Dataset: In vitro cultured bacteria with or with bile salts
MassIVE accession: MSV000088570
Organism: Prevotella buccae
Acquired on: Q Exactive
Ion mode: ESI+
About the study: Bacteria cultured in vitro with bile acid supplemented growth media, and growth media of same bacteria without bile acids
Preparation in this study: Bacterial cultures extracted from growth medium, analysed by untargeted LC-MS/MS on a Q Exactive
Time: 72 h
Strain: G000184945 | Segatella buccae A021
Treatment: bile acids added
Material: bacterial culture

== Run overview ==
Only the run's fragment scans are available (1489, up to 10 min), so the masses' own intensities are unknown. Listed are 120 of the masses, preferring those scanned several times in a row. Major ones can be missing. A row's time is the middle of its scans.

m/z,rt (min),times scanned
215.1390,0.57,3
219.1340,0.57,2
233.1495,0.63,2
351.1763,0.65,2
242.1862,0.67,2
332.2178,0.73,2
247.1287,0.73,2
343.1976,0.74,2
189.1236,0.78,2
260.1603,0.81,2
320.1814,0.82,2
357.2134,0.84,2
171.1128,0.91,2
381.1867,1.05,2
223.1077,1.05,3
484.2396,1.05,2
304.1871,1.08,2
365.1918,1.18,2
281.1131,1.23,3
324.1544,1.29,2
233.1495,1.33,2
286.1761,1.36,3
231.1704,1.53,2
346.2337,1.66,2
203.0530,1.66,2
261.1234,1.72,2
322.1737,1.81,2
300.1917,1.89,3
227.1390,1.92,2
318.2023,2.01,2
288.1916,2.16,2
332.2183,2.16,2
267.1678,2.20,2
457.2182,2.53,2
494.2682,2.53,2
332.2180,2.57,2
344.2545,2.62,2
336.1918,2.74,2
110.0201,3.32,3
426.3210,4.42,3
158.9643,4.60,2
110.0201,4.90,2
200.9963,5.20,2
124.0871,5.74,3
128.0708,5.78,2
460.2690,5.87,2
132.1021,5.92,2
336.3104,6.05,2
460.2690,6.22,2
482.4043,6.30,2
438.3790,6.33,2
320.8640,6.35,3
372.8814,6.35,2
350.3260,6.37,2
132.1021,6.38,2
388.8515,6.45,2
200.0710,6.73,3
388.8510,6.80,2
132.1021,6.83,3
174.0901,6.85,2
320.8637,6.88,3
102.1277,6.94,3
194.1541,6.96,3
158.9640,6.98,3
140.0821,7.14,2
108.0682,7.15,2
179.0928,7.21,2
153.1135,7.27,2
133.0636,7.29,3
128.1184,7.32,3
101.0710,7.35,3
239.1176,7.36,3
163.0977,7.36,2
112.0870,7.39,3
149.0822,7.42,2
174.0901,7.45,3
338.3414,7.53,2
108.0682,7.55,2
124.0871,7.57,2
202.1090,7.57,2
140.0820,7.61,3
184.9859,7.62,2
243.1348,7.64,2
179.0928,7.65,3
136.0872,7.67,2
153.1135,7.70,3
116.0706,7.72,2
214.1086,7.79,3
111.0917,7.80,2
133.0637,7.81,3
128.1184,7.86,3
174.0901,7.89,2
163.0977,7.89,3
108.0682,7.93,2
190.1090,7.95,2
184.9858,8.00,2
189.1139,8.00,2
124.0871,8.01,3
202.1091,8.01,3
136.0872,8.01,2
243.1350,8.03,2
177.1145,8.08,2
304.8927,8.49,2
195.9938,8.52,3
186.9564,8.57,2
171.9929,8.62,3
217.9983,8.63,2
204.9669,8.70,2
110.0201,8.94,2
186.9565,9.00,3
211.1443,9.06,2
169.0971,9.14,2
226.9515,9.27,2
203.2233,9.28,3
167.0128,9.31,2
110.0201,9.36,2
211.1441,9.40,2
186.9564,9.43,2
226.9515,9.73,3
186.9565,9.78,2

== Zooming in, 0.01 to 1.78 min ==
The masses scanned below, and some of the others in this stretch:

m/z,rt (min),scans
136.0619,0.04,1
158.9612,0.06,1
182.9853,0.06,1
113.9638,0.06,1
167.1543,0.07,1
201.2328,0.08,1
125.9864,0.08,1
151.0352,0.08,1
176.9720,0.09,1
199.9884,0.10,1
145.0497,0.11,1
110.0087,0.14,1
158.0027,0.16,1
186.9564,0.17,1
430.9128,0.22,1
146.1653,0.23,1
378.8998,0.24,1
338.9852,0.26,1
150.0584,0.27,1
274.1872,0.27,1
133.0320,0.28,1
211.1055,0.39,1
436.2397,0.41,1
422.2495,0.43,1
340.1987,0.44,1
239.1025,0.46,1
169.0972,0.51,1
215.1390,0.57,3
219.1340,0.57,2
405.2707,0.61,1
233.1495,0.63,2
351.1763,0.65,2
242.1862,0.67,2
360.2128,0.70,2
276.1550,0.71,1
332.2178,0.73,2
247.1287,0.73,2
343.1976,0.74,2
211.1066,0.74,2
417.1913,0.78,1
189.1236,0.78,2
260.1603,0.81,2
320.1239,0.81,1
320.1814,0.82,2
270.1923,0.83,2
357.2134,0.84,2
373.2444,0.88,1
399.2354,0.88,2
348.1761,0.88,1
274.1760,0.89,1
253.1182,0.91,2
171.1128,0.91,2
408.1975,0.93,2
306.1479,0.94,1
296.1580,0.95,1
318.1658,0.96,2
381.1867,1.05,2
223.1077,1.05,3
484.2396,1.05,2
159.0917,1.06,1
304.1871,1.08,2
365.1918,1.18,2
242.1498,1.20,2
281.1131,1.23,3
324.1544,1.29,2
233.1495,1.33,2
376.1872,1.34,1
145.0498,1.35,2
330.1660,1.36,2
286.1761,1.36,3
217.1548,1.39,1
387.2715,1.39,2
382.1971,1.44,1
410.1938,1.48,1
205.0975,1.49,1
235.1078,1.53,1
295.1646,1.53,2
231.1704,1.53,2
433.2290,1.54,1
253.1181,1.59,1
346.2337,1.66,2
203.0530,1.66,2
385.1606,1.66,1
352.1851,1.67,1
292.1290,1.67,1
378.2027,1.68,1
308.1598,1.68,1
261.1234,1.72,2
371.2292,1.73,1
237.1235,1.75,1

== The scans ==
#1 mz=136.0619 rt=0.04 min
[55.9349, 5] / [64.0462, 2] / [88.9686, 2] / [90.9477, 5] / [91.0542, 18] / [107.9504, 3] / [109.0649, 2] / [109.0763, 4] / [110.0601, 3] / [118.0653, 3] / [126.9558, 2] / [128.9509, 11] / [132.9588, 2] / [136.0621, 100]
Tentative composition C5H6N5+.

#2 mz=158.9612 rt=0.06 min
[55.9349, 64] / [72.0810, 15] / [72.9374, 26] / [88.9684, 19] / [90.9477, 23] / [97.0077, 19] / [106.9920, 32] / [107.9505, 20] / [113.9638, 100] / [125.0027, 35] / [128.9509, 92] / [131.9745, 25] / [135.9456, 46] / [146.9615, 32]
Reads as inorganic or metal-containing ion.

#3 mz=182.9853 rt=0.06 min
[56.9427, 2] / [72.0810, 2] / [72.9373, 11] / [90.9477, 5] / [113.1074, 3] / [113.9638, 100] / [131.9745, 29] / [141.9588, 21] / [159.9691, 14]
Reads as inorganic or metal-containing ion.

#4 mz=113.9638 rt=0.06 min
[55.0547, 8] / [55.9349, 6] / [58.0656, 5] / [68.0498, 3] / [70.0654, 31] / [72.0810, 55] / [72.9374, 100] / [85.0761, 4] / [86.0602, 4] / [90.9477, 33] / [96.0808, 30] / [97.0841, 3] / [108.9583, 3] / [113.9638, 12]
Probably not a sample metabolite as such: iron adduct ion, FeC2H4NO+. A better scan would help confirm this.

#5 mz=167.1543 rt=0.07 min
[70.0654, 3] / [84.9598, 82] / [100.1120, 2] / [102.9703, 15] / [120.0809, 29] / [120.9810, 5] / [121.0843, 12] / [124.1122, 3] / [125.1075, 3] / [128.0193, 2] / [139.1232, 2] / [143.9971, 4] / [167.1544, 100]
The ion is C10H19N2+. May be an in-source fragment. Much of the strong signal is not assigned to this ion.

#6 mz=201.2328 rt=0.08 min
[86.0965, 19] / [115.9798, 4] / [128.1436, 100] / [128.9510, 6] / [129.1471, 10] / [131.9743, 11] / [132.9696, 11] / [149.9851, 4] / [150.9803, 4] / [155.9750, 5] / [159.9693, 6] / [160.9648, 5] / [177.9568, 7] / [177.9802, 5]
Likely formula C12H28N2 ([M+H]+, ion C12H29N2+). Class: Organonitrogen compounds.
Annotated peaks: m/z 128.1436 C8H18N+ (loss of C4H11N); m/z 86.0965 C5H12N+
Structure candidates for C12H28N2 [M+H]+, most likely first: N,N,N',N'-tetraethylbutane-1,4-diamine, CCN(CC)CCCCN(CC)CC: 0.10; not listed: 0.90

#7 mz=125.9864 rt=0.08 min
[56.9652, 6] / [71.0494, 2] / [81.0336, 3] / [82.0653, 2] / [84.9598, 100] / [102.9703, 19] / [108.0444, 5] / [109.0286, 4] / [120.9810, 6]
Probably not a sample metabolite as such: calcium adduct ion, CaC3H4NO2+.

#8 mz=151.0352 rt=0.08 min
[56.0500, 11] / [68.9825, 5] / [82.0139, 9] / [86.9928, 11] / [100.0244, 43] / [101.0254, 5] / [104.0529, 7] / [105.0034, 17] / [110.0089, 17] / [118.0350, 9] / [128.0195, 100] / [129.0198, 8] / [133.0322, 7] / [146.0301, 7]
Probably not a sample metabolite as such: magnesium adduct ion, MgC5H7N2O2+.

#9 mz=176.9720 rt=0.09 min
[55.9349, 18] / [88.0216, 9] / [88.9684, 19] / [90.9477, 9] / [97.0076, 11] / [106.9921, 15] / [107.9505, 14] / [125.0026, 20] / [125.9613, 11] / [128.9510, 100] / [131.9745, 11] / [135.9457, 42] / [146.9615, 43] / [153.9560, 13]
Reads as inorganic or metal-containing ion.

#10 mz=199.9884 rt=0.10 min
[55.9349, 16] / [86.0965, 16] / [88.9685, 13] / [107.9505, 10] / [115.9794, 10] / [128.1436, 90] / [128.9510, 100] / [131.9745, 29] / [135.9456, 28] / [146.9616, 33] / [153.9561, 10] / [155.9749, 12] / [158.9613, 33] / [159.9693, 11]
Reads as inorganic or metal-containing ion.

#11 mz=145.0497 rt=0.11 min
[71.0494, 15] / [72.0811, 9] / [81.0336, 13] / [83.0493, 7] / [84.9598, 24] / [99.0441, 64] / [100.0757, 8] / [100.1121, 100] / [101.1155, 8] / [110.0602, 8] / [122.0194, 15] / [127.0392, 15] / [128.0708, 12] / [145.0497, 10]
The ion is C6H9O4+. Much of the strong signal is not assigned to this ion.

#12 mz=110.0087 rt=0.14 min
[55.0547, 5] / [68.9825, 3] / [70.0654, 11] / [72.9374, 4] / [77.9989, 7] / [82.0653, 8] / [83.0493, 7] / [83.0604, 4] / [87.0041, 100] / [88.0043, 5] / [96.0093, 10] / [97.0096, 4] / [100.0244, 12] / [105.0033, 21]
Probably not a sample metabolite as such: magnesium adduct ion, MgC3H4NO2+.

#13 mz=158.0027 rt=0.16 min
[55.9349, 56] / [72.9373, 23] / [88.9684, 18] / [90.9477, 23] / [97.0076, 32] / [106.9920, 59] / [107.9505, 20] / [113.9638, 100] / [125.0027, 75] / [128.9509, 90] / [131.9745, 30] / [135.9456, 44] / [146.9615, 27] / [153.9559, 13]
Reads as inorganic or metal-containing ion. A better scan would help confirm this.

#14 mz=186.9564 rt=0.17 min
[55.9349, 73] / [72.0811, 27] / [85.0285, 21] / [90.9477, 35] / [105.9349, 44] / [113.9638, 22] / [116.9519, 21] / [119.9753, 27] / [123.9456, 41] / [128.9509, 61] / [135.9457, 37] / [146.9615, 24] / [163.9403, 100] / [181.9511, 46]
Reads as inorganic or metal-containing ion.

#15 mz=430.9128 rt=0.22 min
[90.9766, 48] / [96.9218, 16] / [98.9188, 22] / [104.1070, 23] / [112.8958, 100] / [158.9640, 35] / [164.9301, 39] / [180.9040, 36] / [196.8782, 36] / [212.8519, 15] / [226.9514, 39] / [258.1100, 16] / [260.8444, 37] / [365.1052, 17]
Reads as salt cluster ion.

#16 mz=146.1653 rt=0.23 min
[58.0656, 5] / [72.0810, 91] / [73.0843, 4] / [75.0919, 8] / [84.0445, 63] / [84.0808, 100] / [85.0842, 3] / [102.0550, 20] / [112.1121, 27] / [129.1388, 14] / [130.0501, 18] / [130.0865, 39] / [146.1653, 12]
The ion is C7H20N3+. Much of the strong signal is not assigned to this ion.

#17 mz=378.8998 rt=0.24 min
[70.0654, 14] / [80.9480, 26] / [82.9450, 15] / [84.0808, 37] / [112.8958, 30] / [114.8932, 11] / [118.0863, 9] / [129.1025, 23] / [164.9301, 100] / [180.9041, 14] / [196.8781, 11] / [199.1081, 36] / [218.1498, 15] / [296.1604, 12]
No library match. No confident formula. Low-mass fragments fit 129.1025 C6H13N2O+, 118.0863 C5H12NO2+, 84.0808 C5H10N+, 70.0654 C4H8N+. Commonly read as 84.0808 (lysine or pipecolate immonium), though other structures fit.

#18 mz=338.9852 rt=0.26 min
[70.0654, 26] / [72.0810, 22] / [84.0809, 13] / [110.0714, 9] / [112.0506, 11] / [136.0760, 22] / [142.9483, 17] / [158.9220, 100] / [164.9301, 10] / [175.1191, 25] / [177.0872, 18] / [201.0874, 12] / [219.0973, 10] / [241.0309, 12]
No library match. No confident formula. Neutral losses: C6H12O6 to 158.9220. Low-mass fragments fit 136.0760 C8H10NO+, 112.0506 C4H6N3O+, 110.0714 C5H8N3+, 84.0809 C5H10N+, 72.0810 C4H10N+, 70.0654 C4H8N+. Commonly read as 136.0760 (tyrosine immonium), 70.0654 (proline immonium), though other structures fit.

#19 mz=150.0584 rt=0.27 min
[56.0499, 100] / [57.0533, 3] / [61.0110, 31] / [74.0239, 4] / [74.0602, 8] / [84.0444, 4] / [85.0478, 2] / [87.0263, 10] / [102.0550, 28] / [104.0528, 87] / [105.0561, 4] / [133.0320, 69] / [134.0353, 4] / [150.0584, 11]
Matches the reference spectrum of Methionine. Formula C5H11NO2S, ion [M+H]+, structure CSCCC(N)C(=O)O. (Organic acids and derivatives > Carboxylic acids and derivatives).
Annotated peaks: m/z 150.0584 C5H12NO2S+ precursor; m/z 133.0320 C5H9O2S+ (loss of NH3); m/z 104.0528 C4H10NS+ (loss of CH2O2); m/z 102.0550 C4H8NO2+ (loss of CH4S); m/z 87.0263 C4H7S+ (loss of CH5NO2); m/z 84.0444 C4H6NO+; m/z 74.0602 C3H8NO+ (loss of C2H4OS); m/z 74.0239 C2H4NO2+ (loss of C3H8S); m/z 61.0110 C2H5S+ (loss of C3H7NO2); m/z 56.0499 C3H6N+ (loss of C2H6O2S)

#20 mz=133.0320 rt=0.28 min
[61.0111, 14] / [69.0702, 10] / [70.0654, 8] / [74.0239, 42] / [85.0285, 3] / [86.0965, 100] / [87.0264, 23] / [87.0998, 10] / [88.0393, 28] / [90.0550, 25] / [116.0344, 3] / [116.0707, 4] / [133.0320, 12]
Appears at about the same time as scan 19, and together they fit one molecule, C5H11NO2S, as [M+H]+ there and [M+H-NH3]+ here. Without that clue: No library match. No confident formula. Neutral losses: CH2O2 to 87.0264. Low-mass fragments fit 69.0702 C5H9+.

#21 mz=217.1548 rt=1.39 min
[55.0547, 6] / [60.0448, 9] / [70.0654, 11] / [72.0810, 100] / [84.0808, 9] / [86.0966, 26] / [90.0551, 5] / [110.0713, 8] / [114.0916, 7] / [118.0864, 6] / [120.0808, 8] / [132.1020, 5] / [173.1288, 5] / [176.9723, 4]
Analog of ValylIsoleucine (CCC(C)C(NC(=O)C(N)C(C)C)C(=O)O); mass difference -14.0157, -CH2. So [M+H]+ of C10H20N2O3. Probably one CH2 fewer (demethylated form or lower homolog); the site is not known. The link is tentative.
Annotated peaks: m/z 132.1020 C6H14NO2+ (loss of C4H7NO); m/z 118.0864 C5H12NO2+ (loss of C5H9NO); m/z 86.0966 C5H12N+; m/z 84.0808 C5H10N+; m/z 72.0810 C4H10N+; m/z 70.0654 C4H8N+; m/z 60.0448 C2H6NO+; m/z 55.0547 C4H7+

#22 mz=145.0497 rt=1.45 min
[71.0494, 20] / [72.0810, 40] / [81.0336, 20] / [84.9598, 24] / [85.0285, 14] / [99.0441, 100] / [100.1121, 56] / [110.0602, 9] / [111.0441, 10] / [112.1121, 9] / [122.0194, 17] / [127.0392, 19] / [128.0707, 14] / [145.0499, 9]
The ion is C6H9O4+.
Annotated peaks: m/z 145.0499 C6H9O4+ precursor; m/z 127.0392 C6H7O3+ (loss of H2O); m/z 99.0441 C5H7O2+ (loss of CH2O2); m/z 85.0285 C4H5O2+ (loss of C2H4O2); m/z 81.0336 C5H5O+ (loss of CH2O2 + H2O); m/z 71.0494 C4H7O+ (loss of C2H2O3)

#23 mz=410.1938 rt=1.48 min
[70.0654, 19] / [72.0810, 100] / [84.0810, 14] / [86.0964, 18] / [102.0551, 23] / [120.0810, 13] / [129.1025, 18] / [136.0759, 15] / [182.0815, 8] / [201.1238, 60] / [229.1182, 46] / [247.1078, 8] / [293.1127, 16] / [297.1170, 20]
Likely formula C19H27N3O7 ([M+H]+, ion C19H28N3O7+). Class: Polypeptides.
Annotated peaks: m/z 293.1127 C14H17N2O5+; m/z 247.1078 C13H15N2O3+; m/z 229.1182 C10H17N2O4+; m/z 201.1238 C9H17N2O3+; m/z 182.0815 C9H12NO3+; m/z 136.0759 C8H10NO+; m/z 129.1025 C6H13N2O+; m/z 120.0810 C8H10N+; m/z 102.0551 C4H8NO2+; m/z 86.0964 C5H12N+; m/z 84.0810 C5H10N+; m/z 72.0810 C4H10N+; m/z 70.0654 C4H8N+
Structure candidates for C19H27N3O7 [M+H]+, most likely first: Val-Glu-Tyr, CC(C)C(N)C(=O)NC(CCC(=O)O)C(=O)NC(Cc1ccc(O)cc1)C(=O)O: 0.48; Glu-Val-Tyr, CC(C)C(NC(=O)C(N)CCC(=O)O)C(=O)NC(Cc1ccc(O)cc1)C(=O)O: 0.08; not listed: 0.44

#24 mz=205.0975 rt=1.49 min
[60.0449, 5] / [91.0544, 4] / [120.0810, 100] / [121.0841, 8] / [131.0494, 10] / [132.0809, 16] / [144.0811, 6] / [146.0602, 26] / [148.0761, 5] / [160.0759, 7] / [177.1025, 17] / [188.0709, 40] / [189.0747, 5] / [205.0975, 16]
The ion is C11H13N2O2+. Class: Carboxylic acids and derivatives.
Annotated peaks: m/z 205.0975 C11H13N2O2+ precursor; m/z 188.0709 C11H10NO2+ (loss of NH3); m/z 177.1025 C10H13N2O+ (loss of CO); m/z 160.0759 C10H10NO+ (loss of CH3NO); m/z 148.0761 C9H10NO+ (loss of C2H3NO); m/z 146.0602 C9H8NO+ (loss of C2H5NO); m/z 144.0811 C10H10N+ (loss of CH3NO2); m/z 132.0809 C9H10N+ (loss of C2H3NO2); m/z 131.0494 C9H7O+ (loss of C2H6N2O); m/z 120.0810 C8H10N+ (loss of C3H3NO2); m/z 91.0544 C7H7+; m/z 60.0449 C2H6NO+
Structure candidates for C11H12N2O2 [M+H]+, most likely first: O=C1CNC(=O)C(Cc2ccccc2)N1: 0.25; not listed: 0.75

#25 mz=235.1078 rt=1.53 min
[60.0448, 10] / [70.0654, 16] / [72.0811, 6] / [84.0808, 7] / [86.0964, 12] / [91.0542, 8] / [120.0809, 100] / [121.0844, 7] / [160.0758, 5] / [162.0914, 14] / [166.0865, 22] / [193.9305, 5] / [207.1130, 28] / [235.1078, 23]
Likely formula C12H14N2O3 ([M+H]+, ion C12H15N2O3+). Class: Carboxylic acids and derivatives.
Annotated peaks: m/z 235.1078 C12H15N2O3+ precursor; m/z 207.1130 C11H15N2O2+ (loss of CO); m/z 166.0865 C9H12NO2+ (loss of C3H3NO); m/z 162.0914 C10H12NO+ (loss of C2H3NO2); m/z 160.0758 C10H10NO+ (loss of C2H5NO2); m/z 120.0809 C8H10N+; m/z 91.0542 C7H7+; m/z 84.0808 C5H10N+; m/z 72.0811 C4H10N+; m/z 70.0654 C4H8N+; m/z 60.0448 C2H6NO+
Structure candidates, most likely first: CYCLO(-PHE-SER), O=C1NC(Cc2ccccc2)C(=O)NC1CO as [M+H]+: 0.37; Ser-phe, NC(CO)C(=O)NC(Cc1ccccc1)C(=O)O as [M+H-H2O]+: 0.13; not listed: 0.50

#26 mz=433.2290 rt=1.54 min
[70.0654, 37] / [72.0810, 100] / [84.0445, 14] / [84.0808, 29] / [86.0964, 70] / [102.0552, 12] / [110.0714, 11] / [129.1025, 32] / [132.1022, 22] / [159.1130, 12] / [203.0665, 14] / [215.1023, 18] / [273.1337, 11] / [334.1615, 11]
Likely formula C18H32N4O8 ([M+H]+, ion C18H33N4O8+). Class: Polypeptides.
Annotated peaks: m/z 334.1615 C13H24N3O7+ (loss of C5H9NO); m/z 273.1337 C13H21O6+; m/z 215.1023 C9H15N2O4+; m/z 203.0665 C7H11N2O5+; m/z 159.1130 C7H15N2O2+; m/z 132.1022 C6H14NO2+; m/z 129.1025 C6H13N2O+; m/z 110.0714 C5H8N3+; m/z 102.0552 C4H8NO2+; m/z 86.0964 C5H12N+; m/z 84.0808 C5H10N+; m/z 84.0445 C4H6NO+; m/z 72.0810 C4H10N+; m/z 70.0654 C4H8N+

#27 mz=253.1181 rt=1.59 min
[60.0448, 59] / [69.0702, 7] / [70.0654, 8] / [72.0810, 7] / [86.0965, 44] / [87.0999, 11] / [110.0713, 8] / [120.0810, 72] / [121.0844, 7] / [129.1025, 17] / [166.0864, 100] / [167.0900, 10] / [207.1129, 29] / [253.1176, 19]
Level 3: C12H16N2O4 | [M+H]+ | Ser-phe or isomer | NC(CO)C(=O)NC(Cc1ccccc1)C(=O)O. Class: Organic acids and derivatives > Carboxylic acids and derivatives.
Annotated peaks: m/z 253.1176 C12H17N2O4+ precursor; m/z 207.1129 C11H15N2O2+ (loss of CH2O2); m/z 166.0864 C9H12NO2+ (loss of C3H5NO2); m/z 129.1025 C6H13N2O+; m/z 120.0810 C8H10N+; m/z 86.0965 C5H12N+; m/z 72.0810 C4H10N+; m/z 70.0654 C4H8N+; m/z 69.0702 C5H9+; m/z 60.0448 C2H6NO+

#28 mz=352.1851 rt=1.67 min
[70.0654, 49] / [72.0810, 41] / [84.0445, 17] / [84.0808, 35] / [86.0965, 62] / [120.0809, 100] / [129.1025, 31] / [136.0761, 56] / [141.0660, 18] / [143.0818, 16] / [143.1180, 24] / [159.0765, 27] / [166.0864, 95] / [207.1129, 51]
Likely formula C17H25N3O5 ([M+H]+, ion C17H26N3O5+).
Annotated peaks: m/z 207.1129 C11H15N2O2+; m/z 166.0864 C9H12NO2+; m/z 159.0765 C6H11N2O3+; m/z 143.1180 C7H15N2O+; m/z 143.0818 C6H11N2O2+; m/z 141.0660 C6H9N2O2+; m/z 136.0761 C8H10NO+; m/z 129.1025 C6H13N2O+; m/z 120.0809 C8H10N+; m/z 86.0965 C5H12N+; m/z 84.0808 C5H10N+; m/z 84.0445 C4H6NO+; m/z 72.0810 C4H10N+; m/z 70.0654 C4H8N+

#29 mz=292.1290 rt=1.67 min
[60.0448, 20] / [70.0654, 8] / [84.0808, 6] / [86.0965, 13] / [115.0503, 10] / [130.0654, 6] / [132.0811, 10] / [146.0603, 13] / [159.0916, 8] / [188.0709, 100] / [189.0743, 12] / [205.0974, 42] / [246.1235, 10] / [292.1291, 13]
Likely NC(CO)C(=O)NC(Cc1c[nH]c2ccccc12)C(=O)O or a close isomer (C14H17N3O4, [M+H]+). Class: Carboxylic acids and derivatives.
Annotated peaks: m/z 292.1291 C14H18N3O4+ precursor; m/z 246.1235 C13H16N3O2+ (loss of CH2O2); m/z 205.0974 C11H13N2O2+ (loss of C3H5NO2); m/z 188.0709 C11H10NO2+; m/z 159.0916 C10H11N2+; m/z 146.0603 C9H8NO+; m/z 132.0811 C9H10N+; m/z 130.0654 C9H8N+; m/z 115.0503 C4H7N2O2+; m/z 86.0965 C5H12N+; m/z 84.0808 C5H10N+; m/z 70.0654 C4H8N+; m/z 60.0448 C2H6NO+

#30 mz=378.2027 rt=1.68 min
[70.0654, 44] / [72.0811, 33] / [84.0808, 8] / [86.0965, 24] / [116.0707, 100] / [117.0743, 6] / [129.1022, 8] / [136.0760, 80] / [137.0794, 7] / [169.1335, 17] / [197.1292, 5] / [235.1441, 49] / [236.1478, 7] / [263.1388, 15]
Likely formula C19H27N3O5 ([M+H]+, ion C19H28N3O5+). Class: Carboxylic acids and derivatives.
Annotated peaks: m/z 263.1388 C14H19N2O3+; m/z 235.1441 C13H19N2O2+; m/z 197.1292 C10H17N2O2+; m/z 169.1335 C9H17N2O+; m/z 136.0760 C8H10NO+; m/z 129.1022 C6H13N2O+; m/z 116.0707 C5H10NO2+; m/z 86.0965 C5H12N+; m/z 84.0808 C5H10N+; m/z 72.0811 C4H10N+; m/z 70.0654 C4H8N+
Structure candidates for C19H27N3O5 [M+H]+, most likely first: Val-Tyr-Pro, CC(C)C(N)C(=O)NC(Cc1ccc(O)cc1)C(=O)N1CCCC1C(=O)O: 0.27; Tyr-Val-Pro, CC(C)C(NC(=O)C(N)Cc1ccc(O)cc1)C(=O)N1CCCC1C(=O)O: 0.20; not listed: 0.53

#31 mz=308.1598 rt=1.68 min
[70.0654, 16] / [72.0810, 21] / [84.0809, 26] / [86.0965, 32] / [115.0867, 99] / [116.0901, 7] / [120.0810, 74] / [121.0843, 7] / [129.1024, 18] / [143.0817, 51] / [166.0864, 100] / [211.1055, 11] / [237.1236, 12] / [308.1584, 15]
Likely formula C15H21N3O4 ([M+H]+, ion C15H22N3O4+).
Annotated peaks: m/z 308.1584 C15H22N3O4+ precursor; m/z 237.1236 C12H17N2O3+ (loss of C3H5NO); m/z 166.0864 C9H12NO2+; m/z 143.0817 C6H11N2O2+; m/z 129.1024 C6H13N2O+; m/z 120.0810 C8H10N+; m/z 115.0867 C5H11N2O+; m/z 86.0965 C5H12N+; m/z 84.0809 C5H10N+; m/z 72.0810 C4H10N+; m/z 70.0654 C4H8N+

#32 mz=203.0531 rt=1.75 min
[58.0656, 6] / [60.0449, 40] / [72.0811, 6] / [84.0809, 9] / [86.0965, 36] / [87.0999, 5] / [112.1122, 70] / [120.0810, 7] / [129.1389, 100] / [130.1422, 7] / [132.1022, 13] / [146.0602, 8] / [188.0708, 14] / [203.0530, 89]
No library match. No confident formula. Low-mass fragments fit 60.0449 C2H6NO+.

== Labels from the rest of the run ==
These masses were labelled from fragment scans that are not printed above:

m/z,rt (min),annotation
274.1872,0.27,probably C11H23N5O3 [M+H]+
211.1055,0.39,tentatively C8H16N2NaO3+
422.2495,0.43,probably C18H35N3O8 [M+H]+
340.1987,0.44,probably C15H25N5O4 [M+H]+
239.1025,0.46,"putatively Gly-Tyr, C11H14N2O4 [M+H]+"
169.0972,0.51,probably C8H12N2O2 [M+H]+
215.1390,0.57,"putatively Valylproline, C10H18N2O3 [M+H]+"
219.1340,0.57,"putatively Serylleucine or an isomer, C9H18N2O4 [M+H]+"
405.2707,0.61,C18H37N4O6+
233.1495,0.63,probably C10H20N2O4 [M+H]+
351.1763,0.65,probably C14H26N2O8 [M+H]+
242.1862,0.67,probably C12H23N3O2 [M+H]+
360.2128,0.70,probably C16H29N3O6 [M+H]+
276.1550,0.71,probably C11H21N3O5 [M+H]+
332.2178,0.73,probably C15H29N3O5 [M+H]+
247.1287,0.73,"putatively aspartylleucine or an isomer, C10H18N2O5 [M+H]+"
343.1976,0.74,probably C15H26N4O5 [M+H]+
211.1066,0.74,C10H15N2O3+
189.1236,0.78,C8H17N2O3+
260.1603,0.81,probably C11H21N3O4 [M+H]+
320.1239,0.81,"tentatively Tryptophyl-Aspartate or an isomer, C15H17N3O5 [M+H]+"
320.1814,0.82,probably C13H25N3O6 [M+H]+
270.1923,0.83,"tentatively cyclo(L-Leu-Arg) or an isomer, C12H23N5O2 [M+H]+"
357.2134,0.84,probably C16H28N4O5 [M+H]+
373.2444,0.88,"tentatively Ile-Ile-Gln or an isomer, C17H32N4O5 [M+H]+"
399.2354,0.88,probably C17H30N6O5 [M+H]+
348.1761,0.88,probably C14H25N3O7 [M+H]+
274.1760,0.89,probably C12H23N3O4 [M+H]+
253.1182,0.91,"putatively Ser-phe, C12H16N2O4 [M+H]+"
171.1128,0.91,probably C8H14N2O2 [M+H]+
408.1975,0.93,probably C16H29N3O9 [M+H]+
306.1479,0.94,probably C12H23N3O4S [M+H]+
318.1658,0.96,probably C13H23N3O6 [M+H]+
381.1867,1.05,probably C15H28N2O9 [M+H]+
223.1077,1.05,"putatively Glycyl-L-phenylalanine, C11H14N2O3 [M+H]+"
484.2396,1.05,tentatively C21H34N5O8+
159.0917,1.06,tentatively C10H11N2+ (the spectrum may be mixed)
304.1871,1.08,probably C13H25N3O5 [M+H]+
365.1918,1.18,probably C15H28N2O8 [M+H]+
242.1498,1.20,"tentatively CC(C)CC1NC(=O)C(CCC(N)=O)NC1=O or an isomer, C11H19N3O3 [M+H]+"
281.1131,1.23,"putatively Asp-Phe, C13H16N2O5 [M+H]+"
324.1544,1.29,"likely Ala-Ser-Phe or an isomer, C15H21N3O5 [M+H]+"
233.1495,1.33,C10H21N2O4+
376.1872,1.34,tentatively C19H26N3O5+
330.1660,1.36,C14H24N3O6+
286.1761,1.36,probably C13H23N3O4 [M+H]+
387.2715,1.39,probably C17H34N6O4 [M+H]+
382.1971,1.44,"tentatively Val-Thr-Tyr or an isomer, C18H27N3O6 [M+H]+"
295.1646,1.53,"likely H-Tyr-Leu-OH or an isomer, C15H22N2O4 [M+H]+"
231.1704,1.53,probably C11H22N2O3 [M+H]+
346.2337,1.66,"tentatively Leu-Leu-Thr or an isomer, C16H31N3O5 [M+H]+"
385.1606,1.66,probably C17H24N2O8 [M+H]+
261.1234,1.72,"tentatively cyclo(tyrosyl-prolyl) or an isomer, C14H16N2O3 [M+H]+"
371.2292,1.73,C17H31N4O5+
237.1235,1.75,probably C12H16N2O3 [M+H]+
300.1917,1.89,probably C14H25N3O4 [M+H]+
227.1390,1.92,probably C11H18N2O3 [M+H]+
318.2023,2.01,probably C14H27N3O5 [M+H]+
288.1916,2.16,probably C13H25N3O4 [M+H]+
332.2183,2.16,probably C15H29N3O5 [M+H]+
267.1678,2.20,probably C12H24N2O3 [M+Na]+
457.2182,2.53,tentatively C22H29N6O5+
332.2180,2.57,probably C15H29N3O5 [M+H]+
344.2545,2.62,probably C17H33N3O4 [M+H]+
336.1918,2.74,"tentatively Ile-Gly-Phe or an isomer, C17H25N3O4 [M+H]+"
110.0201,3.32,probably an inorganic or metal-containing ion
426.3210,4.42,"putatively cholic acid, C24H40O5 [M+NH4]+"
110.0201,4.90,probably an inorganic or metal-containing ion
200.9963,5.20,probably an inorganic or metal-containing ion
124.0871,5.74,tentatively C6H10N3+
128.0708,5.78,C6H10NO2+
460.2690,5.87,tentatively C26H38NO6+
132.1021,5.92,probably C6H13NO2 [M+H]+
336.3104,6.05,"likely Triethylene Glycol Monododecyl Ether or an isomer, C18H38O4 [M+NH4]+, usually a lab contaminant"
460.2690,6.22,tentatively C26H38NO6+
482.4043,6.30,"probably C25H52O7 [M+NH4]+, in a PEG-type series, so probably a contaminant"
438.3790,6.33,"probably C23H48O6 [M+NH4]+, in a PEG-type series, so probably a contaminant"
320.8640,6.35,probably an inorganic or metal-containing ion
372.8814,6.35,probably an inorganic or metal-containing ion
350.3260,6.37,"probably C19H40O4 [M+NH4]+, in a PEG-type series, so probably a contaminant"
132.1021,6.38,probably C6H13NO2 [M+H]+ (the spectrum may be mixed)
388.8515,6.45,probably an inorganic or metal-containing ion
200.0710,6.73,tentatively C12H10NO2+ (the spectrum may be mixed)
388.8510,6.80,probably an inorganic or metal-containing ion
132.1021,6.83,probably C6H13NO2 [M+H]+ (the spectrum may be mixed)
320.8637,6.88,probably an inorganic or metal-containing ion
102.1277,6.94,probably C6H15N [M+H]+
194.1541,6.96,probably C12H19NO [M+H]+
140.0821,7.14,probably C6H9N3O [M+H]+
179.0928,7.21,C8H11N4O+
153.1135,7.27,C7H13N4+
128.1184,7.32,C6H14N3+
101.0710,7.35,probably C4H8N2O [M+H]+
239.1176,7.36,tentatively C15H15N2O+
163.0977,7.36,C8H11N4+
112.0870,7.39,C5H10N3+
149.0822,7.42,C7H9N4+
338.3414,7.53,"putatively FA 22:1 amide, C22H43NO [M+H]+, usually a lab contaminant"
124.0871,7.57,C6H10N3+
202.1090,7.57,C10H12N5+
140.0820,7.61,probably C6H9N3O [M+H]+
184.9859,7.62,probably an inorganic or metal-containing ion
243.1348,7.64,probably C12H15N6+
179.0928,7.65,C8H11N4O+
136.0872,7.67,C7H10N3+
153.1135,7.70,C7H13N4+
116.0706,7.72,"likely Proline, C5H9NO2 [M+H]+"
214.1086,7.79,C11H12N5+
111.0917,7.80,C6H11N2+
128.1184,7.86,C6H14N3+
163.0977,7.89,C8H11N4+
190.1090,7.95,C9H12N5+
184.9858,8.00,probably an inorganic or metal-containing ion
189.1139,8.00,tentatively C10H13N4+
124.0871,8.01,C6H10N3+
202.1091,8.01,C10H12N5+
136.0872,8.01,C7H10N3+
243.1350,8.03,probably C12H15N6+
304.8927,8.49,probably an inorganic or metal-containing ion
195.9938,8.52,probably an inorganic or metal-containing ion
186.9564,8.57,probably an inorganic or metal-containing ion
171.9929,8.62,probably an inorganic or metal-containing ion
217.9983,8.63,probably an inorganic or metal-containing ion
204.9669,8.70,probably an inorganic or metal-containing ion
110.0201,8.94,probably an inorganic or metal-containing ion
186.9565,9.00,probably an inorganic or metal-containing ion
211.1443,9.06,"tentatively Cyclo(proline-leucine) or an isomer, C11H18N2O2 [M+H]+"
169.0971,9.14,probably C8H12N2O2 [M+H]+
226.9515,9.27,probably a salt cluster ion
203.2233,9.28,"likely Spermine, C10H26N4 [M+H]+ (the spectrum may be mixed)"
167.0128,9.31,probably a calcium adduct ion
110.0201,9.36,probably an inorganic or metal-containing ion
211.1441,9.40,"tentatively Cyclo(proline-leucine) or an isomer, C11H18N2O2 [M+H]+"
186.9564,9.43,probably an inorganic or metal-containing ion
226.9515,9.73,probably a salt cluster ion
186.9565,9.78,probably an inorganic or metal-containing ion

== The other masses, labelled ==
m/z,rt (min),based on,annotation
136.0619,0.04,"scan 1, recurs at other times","tentatively C5H6N5+ (perhaps background, or a peak's tail)"
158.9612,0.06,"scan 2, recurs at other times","probably an inorganic or metal-containing ion (perhaps background, or a peak's tail)"
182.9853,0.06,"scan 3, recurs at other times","probably an inorganic or metal-containing ion (perhaps background, or a peak's tail)"
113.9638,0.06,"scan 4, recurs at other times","probably an iron adduct ion (perhaps background, or a peak's tail)"
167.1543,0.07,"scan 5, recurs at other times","probably C10H19N2+ (the spectrum may be mixed) (perhaps background, or a peak's tail)"
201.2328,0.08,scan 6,probably C12H28N2 [M+H]+
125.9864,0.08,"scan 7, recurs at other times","probably a calcium adduct ion (perhaps background, or a peak's tail)"
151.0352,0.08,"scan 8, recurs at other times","probably a magnesium adduct ion (perhaps background, or a peak's tail)"
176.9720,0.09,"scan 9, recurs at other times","probably an inorganic or metal-containing ion (perhaps background, or a peak's tail)"
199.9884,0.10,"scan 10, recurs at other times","probably an inorganic or metal-containing ion (perhaps background, or a peak's tail)"
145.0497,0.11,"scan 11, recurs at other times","probably C6H9O4+ (the spectrum may be mixed) (perhaps background, or a peak's tail)"
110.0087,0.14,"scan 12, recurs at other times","probably a magnesium adduct ion (perhaps background, or a peak's tail)"
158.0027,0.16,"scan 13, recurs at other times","probably an inorganic or metal-containing ion (perhaps background, or a peak's tail)"
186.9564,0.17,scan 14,probably an inorganic or metal-containing ion
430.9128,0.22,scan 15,probably a salt cluster ion
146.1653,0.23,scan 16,probably C7H20N3+ (the spectrum may be mixed)
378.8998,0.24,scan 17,no label
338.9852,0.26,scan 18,no label
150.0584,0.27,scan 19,"putatively Methionine, C5H11NO2S [M+H]+"
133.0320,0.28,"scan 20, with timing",probably [M+H-NH3]+ of the molecule that gives 150.0584 (putatively Methionine)
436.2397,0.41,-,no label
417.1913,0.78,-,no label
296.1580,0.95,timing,probably [M+Na]+ of the molecule that gives 274.1760 (C12H23N3O4)
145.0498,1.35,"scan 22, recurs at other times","C6H9O4+ (perhaps background, or a peak's tail)"
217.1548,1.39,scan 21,probably C10H20N2O3 [M+H]+
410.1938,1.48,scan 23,probably C19H27N3O7 [M+H]+
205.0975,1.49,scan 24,C11H13N2O2+
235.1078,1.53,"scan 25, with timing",probably [M+H-H2O]+ of the molecule that gives 253.1181 (tentatively Ser-phe or an isomer)
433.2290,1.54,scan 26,probably C18H32N4O8 [M+H]+
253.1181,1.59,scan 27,"tentatively Ser-phe or an isomer, C12H16N2O4 [M+H]+"
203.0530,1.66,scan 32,no label
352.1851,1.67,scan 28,probably C17H25N3O5 [M+H]+
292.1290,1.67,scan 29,"likely NC(CO)C(=O)NC(Cc1c[nH]c2ccccc12)C(=O)O or an isomer, C14H17N3O4 [M+H]+"
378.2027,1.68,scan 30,probably C19H27N3O5 [M+H]+
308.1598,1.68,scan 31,probably C15H21N3O4 [M+H]+
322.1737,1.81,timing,probably [M+Na]+ of the molecule that gives 300.1917 (C14H25N3O4)
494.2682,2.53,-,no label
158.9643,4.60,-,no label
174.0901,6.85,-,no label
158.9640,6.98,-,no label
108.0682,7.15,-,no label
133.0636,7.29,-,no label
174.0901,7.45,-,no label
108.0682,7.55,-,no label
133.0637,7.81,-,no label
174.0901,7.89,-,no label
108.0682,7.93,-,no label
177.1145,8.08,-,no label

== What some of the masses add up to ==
- At 0.27 min, 2 masses probably come from one molecule, putatively Methionine (C5H11NO2S): 150.0584 [M+H]+ and 133.0320 [M+H-NH3]+.
- At 0.89 min, 2 masses probably come from one molecule, C12H23N3O4: 274.1760 [M+H]+ and 296.1580 [M+Na]+.
- At 1.59 min, 2 masses probably come from one molecule, tentatively Ser-phe or an isomer (C12H16N2O4): 253.1181 [M+H]+ and 235.1078 [M+H-H2O]+.
- At 1.89 min, 2 masses probably come from one molecule, C14H25N3O4: 300.1917 [M+H]+ and 322.1737 [M+Na]+.